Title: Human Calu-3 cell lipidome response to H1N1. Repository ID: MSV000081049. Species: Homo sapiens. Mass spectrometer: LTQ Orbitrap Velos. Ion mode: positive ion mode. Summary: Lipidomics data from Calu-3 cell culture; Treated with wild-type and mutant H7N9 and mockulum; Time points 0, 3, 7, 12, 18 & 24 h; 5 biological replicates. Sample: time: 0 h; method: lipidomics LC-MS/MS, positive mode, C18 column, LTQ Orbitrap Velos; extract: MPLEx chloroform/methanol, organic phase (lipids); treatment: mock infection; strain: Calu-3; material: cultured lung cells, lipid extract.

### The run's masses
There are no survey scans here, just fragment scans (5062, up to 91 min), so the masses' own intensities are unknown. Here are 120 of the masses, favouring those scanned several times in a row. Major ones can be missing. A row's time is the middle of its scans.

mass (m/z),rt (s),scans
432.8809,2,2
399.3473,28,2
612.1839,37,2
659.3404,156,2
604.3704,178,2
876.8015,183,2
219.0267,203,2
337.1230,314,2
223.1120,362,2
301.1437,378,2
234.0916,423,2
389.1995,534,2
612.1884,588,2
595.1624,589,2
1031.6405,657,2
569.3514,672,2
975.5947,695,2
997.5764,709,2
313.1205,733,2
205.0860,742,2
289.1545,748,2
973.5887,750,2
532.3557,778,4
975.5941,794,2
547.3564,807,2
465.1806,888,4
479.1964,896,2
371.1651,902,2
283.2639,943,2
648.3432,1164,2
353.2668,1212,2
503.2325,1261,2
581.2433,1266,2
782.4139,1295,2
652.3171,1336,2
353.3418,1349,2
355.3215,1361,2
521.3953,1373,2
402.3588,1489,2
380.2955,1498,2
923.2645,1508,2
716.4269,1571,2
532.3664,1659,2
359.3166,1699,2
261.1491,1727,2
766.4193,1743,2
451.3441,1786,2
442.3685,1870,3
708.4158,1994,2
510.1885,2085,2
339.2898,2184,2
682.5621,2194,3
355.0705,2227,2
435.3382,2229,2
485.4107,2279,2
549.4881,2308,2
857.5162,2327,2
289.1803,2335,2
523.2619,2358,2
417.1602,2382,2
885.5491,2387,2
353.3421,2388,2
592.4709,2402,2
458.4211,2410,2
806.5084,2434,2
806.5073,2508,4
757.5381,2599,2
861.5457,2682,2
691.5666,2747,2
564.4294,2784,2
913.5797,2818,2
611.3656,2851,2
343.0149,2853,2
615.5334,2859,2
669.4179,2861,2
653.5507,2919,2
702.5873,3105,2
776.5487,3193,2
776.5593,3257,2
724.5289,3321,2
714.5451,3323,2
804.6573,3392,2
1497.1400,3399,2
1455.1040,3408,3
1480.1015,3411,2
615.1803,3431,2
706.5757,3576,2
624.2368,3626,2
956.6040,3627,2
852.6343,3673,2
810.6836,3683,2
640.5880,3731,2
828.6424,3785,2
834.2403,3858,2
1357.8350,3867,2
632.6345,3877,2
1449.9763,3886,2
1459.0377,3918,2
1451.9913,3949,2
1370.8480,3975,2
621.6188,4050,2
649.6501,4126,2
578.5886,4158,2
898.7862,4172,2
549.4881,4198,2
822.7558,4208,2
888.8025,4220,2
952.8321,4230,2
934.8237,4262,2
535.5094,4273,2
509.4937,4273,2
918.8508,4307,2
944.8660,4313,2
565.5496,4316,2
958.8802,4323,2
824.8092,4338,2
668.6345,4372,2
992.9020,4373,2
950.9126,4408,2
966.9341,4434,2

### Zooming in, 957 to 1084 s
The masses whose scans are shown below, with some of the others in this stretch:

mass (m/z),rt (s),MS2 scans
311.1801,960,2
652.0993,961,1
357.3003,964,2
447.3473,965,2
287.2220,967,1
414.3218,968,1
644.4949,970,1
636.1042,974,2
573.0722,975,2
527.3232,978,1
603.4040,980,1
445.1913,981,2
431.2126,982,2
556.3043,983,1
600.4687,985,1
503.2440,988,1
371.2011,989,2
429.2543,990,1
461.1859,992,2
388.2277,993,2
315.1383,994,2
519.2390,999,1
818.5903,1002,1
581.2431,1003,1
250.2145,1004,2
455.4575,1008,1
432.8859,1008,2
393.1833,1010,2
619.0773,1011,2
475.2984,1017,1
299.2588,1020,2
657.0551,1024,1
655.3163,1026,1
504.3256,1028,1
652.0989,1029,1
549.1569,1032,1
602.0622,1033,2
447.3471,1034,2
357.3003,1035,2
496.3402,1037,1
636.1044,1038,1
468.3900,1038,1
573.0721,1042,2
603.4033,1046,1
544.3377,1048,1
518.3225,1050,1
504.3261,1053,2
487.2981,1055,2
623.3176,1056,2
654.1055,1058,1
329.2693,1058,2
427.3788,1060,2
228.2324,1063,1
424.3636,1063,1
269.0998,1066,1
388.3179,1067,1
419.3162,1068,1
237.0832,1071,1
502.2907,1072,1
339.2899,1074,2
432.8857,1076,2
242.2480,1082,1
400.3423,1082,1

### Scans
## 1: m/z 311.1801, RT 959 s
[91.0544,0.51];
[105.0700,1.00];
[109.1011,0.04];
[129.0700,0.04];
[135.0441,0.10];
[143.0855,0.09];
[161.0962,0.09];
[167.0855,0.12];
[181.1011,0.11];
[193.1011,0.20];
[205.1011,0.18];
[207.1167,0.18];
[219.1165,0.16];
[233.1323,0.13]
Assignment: Best ion formula, uncertain: C24H23+.
Peaks: 91.0544 C7H7+; 105.0700 C8H9+; 109.1011 C8H13+; 129.0700 C10H9+; 143.0855 C11H11+; 167.0855 C13H11+; 181.1011 C14H13+; 193.1011 C15H13+; 205.1011 C16H13+; 207.1167 C16H15+; 219.1165 C17H15+ (loss of C7H8); 233.1323 C18H17+ (loss of C6H6)

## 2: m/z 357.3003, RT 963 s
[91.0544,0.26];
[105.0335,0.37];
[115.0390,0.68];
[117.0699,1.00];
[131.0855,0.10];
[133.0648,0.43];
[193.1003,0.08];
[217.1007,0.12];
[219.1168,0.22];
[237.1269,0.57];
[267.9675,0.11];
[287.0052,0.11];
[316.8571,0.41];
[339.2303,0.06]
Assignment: Best ion formula, uncertain: C21H41O4+. Class: Fatty Acyls. A better scan would help confirm this.
Peaks: 91.0544 C7H7+; 105.0335 C7H5O+; 115.0390 C5H7O3+; 117.0699 C9H9+; 131.0855 C10H11+; 133.0648 C9H9O+

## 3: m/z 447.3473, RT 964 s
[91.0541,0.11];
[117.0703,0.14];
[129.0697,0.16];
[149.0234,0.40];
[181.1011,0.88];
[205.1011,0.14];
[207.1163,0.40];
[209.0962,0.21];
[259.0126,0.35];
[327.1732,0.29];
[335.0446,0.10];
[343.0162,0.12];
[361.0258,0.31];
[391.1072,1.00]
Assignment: Best ion formula, uncertain: C28H47O4+. Class: Benzene and substituted derivatives.
Peaks: 91.0541 C7H7+; 117.0703 C9H9+; 129.0697 C10H9+; 149.0234 C8H5O3+; 181.1011 C14H13+; 205.1011 C16H13+; 207.1163 C16H15+; 209.0962 C15H13O+

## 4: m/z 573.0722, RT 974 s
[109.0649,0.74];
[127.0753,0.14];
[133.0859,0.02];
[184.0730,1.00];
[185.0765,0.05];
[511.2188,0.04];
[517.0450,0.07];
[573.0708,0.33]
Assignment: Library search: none. No formula scored well. Low-mass fragments fit 127.0753 C7H11O2+, 109.0649 C7H9O+.

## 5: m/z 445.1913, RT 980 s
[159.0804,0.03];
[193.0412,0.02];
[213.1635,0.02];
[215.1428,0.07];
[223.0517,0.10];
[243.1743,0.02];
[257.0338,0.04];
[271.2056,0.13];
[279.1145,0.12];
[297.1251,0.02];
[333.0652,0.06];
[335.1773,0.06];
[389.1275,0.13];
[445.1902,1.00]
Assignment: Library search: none. Candidate ion formulas, none certain: C21H35O6P2+ 0.19. Mass differences fit C4H8 to 389.1275.

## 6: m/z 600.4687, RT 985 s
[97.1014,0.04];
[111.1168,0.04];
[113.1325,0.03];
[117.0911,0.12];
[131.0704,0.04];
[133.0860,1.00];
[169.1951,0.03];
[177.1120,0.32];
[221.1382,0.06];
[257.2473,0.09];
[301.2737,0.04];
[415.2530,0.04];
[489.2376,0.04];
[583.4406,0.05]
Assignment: Likely Polidocanol, CCCCCCCCCCCCOCCOCCOCCOCCOCCOCCOCCOCCOCCO or a close isomer (C30H62O10, [M+NH4]+).
Peaks: 97.1014 C7H13+; 117.0911 C6H13O2+; 133.0860 C6H13O3+; 177.1120 C8H17O4+; 221.1382 C10H21O5+; 257.2473 C16H33O2+; 301.2737 C18H37O3+; 415.2530 C18H39O10+; 583.4406 C30H63O10+ (loss of NH3)

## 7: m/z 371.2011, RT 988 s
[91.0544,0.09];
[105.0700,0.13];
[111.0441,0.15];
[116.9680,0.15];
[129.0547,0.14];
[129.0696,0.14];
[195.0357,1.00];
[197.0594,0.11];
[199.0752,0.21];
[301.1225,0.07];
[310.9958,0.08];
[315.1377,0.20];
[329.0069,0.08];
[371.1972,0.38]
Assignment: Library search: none. Candidate ion formulas, none certain: C18H31N2O4S+ 0.17. Mass differences fit C4H8 to 315.1377. Low-mass fragments fit 129.0696 C10H9+, 129.0547 C6H9O3+, 111.0441 C6H7O2+, 105.0700 C8H9+, 91.0544 C7H7+.

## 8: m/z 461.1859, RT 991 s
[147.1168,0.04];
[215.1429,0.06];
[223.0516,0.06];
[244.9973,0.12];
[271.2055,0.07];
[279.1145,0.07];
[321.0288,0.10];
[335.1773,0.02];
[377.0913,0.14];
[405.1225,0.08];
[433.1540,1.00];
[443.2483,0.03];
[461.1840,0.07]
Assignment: Best ion formula, uncertain: C21H35O7P2+. Another ion of the same compound would help confirm this.
Peaks: 147.1168 C11H15+; 215.1429 C15H19O+; 223.0516 C11H12O3P+; 244.9973 C5H11O7P2+; 271.2055 C19H27O+; 279.1145 C15H20O3P+; 321.0288 C11H15O7P2+; 377.0913 C15H23O7P2+ (loss of C6H12); 405.1225 C17H27O7P2+ (loss of C4H8); 433.1540 C19H31O7P2+ (loss of C2H4); 461.1840 C21H35O7P2+ precursor

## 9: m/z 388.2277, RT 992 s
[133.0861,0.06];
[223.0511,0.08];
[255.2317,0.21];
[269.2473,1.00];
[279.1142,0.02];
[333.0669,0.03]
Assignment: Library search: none. Candidate ion formulas, none certain: C18H34N3O4S+ 0.09. Low-mass fragments fit 133.0861 C6H13O3+.

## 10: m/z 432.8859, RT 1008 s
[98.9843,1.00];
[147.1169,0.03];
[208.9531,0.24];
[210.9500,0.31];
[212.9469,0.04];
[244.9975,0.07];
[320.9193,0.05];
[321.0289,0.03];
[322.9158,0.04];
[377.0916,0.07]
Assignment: Likely inorganic or metal-containing ion.

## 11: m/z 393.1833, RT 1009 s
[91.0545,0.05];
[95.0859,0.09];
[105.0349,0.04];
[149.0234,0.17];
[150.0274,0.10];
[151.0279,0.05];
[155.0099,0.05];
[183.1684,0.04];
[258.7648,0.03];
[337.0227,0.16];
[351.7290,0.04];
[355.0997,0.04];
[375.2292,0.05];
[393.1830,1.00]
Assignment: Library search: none. No formula scored well. Low-mass fragments fit 95.0859 C7H11+, 91.0545 C7H7+. Possible markers: 91.0545 (benzyl or tropylium).

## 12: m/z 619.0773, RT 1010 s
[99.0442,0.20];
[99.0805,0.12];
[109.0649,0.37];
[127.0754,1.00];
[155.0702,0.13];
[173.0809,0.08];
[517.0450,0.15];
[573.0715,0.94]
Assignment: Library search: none. Candidate ion formulas, none certain: C23H23O20+ 0.76; C16H28O23P+ 0.09; C21H24NaO20+ 0.08. Top candidate: [M+H]+ of C23H22O20. Under C23H23O20+: peaks explained: 573.0715 C22H21O18+, 517.0450 C19H17O17+, 173.0809 C8H13O4+, 155.0702 C8H11O3+, 127.0754 C7H11O2+, 109.0649 C7H9O+, 99.0805 C6H11O+, 99.0442 C5H7O2+. Mass differences fit CH2O2 to 573.0715.

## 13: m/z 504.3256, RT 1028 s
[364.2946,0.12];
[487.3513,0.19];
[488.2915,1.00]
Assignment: Best ion formula, uncertain: C29H47NO4P+. A better scan would help confirm this.
Peaks: 488.2915 C28H43NO4P+ (loss of CH4)

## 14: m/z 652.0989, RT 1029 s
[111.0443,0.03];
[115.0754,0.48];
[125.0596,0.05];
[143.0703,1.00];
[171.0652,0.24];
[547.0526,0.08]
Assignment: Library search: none. No formula scored well. Low-mass fragments fit 143.0703 C7H11O3+, 115.0754 C6H11O2+.

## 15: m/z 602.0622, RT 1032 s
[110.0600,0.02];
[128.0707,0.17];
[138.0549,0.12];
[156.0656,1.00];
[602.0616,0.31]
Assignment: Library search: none. Candidate ion formulas, none certain: C22H20NO19+ 0.49. Low-mass fragments fit 156.0656 C7H10NO3+, 138.0549 C7H8NO2+, 128.0707 C6H10NO2+.

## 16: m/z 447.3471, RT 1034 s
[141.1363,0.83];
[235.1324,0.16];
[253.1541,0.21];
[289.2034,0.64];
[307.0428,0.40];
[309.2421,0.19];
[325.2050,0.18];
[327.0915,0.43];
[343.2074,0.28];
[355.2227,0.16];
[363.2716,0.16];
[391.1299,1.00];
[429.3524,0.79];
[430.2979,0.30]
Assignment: Best ion formula, uncertain: C28H47O4+. Much of the strong signal is not assigned to this ion.

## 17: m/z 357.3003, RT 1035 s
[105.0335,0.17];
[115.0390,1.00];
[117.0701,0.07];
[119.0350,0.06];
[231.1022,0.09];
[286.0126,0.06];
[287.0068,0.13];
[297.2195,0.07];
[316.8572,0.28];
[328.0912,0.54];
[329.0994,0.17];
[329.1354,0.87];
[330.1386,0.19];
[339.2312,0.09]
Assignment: Likely formula C21H40O4 ([M+H]+, ion C21H41O4+).

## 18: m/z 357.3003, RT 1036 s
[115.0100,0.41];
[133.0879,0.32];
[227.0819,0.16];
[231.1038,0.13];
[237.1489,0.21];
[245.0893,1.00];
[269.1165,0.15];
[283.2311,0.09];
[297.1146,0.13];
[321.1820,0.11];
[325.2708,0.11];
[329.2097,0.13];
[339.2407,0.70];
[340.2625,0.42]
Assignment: Best ion formula, uncertain: C21H41O4+. A better scan would help confirm this.

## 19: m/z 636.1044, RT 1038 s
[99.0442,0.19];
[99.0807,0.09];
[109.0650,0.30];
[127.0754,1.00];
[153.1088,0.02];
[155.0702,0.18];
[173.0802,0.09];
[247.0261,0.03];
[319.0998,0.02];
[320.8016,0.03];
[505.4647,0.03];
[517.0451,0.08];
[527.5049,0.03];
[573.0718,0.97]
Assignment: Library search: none. Candidate ion formulas, none certain: C23H26NO20+ 0.62. Under C23H26NO20+: peaks explained: 573.0718 C22H21O18+, 517.0451 C19H17O17+, 173.0802 C8H13O4+, 155.0702 C8H11O3+, 127.0754 C7H11O2+, 109.0650 C7H9O+, 99.0807 C6H11O+, 99.0442 C5H7O2+.

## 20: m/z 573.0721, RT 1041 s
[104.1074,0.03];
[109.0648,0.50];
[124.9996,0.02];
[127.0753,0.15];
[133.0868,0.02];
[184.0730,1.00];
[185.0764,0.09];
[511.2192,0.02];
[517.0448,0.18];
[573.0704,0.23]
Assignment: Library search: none. No formula scored well. Low-mass fragments fit 127.0753 C7H11O2+, 109.0648 C7H9O+.

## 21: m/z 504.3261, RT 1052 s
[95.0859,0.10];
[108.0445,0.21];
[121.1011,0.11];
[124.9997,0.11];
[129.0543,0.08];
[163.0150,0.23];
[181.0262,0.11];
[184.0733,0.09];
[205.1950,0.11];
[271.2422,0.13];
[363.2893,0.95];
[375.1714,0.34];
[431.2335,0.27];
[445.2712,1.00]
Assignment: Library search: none. No formula scored well. Low-mass fragments fit 121.1011 C9H13+, 108.0445 C6H6NO+, 95.0859 C7H11+.

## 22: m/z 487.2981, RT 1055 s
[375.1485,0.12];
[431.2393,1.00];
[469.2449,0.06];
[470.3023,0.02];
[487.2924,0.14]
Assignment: Composition C29H44O4P+; not identified further. A better scan would help confirm this. Much of the strong signal is not assigned to this ion.

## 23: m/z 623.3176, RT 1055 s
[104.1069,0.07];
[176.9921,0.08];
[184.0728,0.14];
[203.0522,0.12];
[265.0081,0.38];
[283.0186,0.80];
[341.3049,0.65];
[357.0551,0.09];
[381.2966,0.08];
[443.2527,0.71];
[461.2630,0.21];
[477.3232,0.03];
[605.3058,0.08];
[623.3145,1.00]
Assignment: A weak lead: LPI 18:0, C27H53O12P, [M+Na]+.
Peaks: 176.9921 C3H7NaO5P+; 203.0522 C6H12NaO6+; 265.0081 C6H11NaO8P+; 283.0186 C6H13NaO9P+; 341.3049 C21H41O3+; 357.0551 C9H19NaO11P+; 381.2966 C21H42NaO4+; 443.2527 C21H41NaO6P+; 461.2630 C21H43NaO7P+; 605.3058 C27H51NaO11P+ (loss of H2O); 623.3145 C27H53NaO12P+ precursor

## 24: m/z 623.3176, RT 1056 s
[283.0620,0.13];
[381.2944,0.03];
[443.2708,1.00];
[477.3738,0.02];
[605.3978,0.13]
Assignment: A weak lead: LPI 18:0, C27H53O12P, [M+Na]+. A better scan would help confirm this.

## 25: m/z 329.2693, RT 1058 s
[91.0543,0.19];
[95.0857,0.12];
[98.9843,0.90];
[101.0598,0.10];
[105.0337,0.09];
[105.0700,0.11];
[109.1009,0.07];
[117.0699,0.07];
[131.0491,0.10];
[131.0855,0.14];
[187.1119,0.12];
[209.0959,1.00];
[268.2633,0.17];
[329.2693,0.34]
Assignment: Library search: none. No formula scored well. Low-mass fragments fit 117.0699 C9H9+, 109.1009 C8H13+, 105.0700 C8H9+, 101.0598 C5H9O2+, 95.0857 C7H11+, 91.0543 C7H7+. Possible markers: 91.0543 (benzyl or tropylium).

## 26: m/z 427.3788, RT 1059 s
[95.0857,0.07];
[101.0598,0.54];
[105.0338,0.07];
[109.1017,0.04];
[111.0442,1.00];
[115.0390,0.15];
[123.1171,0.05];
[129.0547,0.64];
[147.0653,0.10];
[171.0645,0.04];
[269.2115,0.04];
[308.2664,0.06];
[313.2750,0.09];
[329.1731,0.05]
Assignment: Likely formula C26H50O4 ([M+H]+, ion C26H51O4+). Class: Fatty Acyls.
Peaks: 95.0857 C7H11+; 101.0598 C5H9O2+; 105.0338 C7H5O+; 109.1017 C8H13+; 111.0442 C6H7O2+; 115.0390 C5H7O3+; 123.1171 C9H15+; 129.0547 C6H9O3+; 147.0653 C6H11O4+; 269.2115 C16H29O3+; 313.2750 C19H37O3+
Structure candidates for C26H50O4 [M+H]+, most likely first: bis(8-methylnonyl) hexanedioate, CC(C)CCCCCCCOC(=O)CCCCC(=O)OCCCCCCCC(C)C, p=0.21; didecyl hexanedioate, CCCCCCCCCCOC(=O)CCCCC(=O)OCCCCCCCCCC, p=0.08; bis(5-methyl-2-propan-2-ylhexyl) hexanedioate, CC(C)CCC(COC(=O)CCCCC(=O)OCC(CCC(C)C)C(C)C)C(C)C, p=0.03; none of these, p=0.68

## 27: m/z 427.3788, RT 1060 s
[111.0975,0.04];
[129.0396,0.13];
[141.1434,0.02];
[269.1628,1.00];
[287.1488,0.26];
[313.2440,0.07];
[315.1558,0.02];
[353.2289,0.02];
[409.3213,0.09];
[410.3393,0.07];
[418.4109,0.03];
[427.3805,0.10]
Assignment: Composition C26H51O4+; not identified further. A better scan would help confirm this. Much of the strong signal is not assigned to this ion.

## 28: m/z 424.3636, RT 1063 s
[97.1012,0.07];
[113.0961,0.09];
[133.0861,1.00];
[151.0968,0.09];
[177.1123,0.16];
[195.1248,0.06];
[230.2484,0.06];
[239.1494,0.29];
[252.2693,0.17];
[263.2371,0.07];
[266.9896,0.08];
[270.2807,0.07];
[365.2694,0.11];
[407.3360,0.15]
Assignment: Likely Laureth-5, CCCCCCCCCCCCOCCOCCOCCOCCOCCO or a close isomer (C22H46O6, [M+NH4]+). Class: Organooxygen compounds.
Peaks: 97.1012 C7H13+; 113.0961 C7H13O+; 151.0968 C6H15O4+; 230.2484 C14H32NO+; 239.1494 C10H23O6+; 407.3360 C22H47O6+ (loss of NH3)

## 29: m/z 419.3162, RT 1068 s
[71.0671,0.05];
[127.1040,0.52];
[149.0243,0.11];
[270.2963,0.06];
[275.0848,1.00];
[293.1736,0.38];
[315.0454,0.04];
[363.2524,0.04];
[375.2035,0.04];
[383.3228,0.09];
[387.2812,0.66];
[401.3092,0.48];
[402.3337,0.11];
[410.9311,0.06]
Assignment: Best ion formula, uncertain: C26H43O4+. Much of the strong signal is not assigned to this ion.

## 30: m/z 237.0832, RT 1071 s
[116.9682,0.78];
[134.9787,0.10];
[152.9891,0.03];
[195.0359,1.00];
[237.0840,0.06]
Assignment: Likely inorganic or metal-containing ion.

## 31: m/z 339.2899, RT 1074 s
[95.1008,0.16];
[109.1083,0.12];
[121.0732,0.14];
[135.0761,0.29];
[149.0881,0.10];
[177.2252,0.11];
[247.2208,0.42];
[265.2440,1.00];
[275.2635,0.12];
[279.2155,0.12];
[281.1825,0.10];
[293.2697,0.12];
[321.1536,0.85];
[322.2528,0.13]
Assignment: Composition C21H39O3+; not identified further. A better scan would help confirm this. Much of the strong signal is not assigned to this ion.

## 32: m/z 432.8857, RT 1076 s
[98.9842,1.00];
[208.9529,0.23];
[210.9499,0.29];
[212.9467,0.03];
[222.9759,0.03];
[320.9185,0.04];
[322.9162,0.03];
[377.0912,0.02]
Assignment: Likely inorganic or metal-containing ion.

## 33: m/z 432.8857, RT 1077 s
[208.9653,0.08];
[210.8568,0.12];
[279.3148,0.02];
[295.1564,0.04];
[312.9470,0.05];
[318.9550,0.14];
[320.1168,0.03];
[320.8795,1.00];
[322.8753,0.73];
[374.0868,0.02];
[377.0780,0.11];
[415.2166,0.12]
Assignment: Likely inorganic or metal-containing ion. A better scan would help confirm this.

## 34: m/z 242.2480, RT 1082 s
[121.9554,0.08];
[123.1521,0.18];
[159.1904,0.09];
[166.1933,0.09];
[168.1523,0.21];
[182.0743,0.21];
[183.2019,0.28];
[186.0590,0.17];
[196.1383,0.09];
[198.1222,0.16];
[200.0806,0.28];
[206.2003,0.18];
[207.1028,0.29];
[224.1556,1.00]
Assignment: Best ion formula, uncertain: C15H32NO+. A better scan would help confirm this.

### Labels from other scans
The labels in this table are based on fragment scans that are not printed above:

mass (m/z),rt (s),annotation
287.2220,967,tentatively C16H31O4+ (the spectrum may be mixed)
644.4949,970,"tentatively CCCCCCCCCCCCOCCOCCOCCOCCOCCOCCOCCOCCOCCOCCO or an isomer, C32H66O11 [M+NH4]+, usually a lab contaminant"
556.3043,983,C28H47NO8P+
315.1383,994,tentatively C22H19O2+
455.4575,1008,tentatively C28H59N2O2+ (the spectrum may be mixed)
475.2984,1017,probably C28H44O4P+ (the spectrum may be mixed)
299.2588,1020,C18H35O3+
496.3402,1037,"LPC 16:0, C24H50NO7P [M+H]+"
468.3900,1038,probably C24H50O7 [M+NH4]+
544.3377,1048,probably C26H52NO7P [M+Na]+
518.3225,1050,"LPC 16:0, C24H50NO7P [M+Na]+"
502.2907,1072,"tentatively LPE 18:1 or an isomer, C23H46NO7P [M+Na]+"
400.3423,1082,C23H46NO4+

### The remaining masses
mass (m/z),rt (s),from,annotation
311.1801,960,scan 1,tentatively C24H23+
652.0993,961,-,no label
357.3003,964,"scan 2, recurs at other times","tentatively C21H41O4+ (perhaps background, or a peak's tail)"
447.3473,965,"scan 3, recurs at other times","tentatively C28H47O4+ (perhaps background, or a peak's tail)"
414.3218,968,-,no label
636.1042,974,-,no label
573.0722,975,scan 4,no label
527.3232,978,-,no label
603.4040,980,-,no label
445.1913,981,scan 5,no label
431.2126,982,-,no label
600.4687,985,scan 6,"likely Polidocanol or an isomer, C30H62O10 [M+NH4]+, usually a lab contaminant"
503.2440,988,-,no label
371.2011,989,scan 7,no label
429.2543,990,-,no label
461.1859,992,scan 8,tentatively C21H35O7P2+
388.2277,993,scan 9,no label
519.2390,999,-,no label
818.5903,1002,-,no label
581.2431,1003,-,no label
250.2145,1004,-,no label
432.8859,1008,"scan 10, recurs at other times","probably an inorganic or metal-containing ion (perhaps background, or a peak's tail)"
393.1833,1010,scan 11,no label
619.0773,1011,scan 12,no label
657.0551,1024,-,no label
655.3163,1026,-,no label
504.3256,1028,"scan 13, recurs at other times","tentatively C29H47NO4P+ (perhaps background, or a peak's tail)"
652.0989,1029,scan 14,no label
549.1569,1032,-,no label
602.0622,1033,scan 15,no label
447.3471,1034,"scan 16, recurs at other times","tentatively C28H47O4+ (the spectrum may be mixed) (perhaps background, or a peak's tail)"
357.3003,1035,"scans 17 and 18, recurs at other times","probably C21H40O4 [M+H]+ (perhaps background, or a peak's tail)"
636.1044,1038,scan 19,no label
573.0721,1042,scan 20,no label
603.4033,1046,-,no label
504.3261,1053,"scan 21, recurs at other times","no label (perhaps background, or a peak's tail)"
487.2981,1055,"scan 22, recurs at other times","probably C29H44O4P+ (the spectrum may be mixed) (perhaps background, or a peak's tail)"
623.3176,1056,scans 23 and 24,"tentatively LPI 18:0, C27H53O12P [M+Na]+"
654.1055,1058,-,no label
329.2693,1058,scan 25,no label
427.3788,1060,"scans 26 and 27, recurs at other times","probably C26H50O4 [M+H]+ (perhaps background, or a peak's tail)"
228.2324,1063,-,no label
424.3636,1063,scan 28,"likely Laureth-5 or an isomer, C22H46O6 [M+NH4]+, usually a lab contaminant"
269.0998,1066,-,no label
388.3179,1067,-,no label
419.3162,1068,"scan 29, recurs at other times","tentatively C26H43O4+ (the spectrum may be mixed) (perhaps background, or a peak's tail)"
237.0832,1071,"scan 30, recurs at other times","probably an inorganic or metal-containing ion (perhaps background, or a peak's tail)"
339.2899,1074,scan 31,probably C21H39O3+ (the spectrum may be mixed)
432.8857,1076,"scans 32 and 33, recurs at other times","probably an inorganic or metal-containing ion (perhaps background, or a peak's tail)"
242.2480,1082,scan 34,tentatively C15H32NO+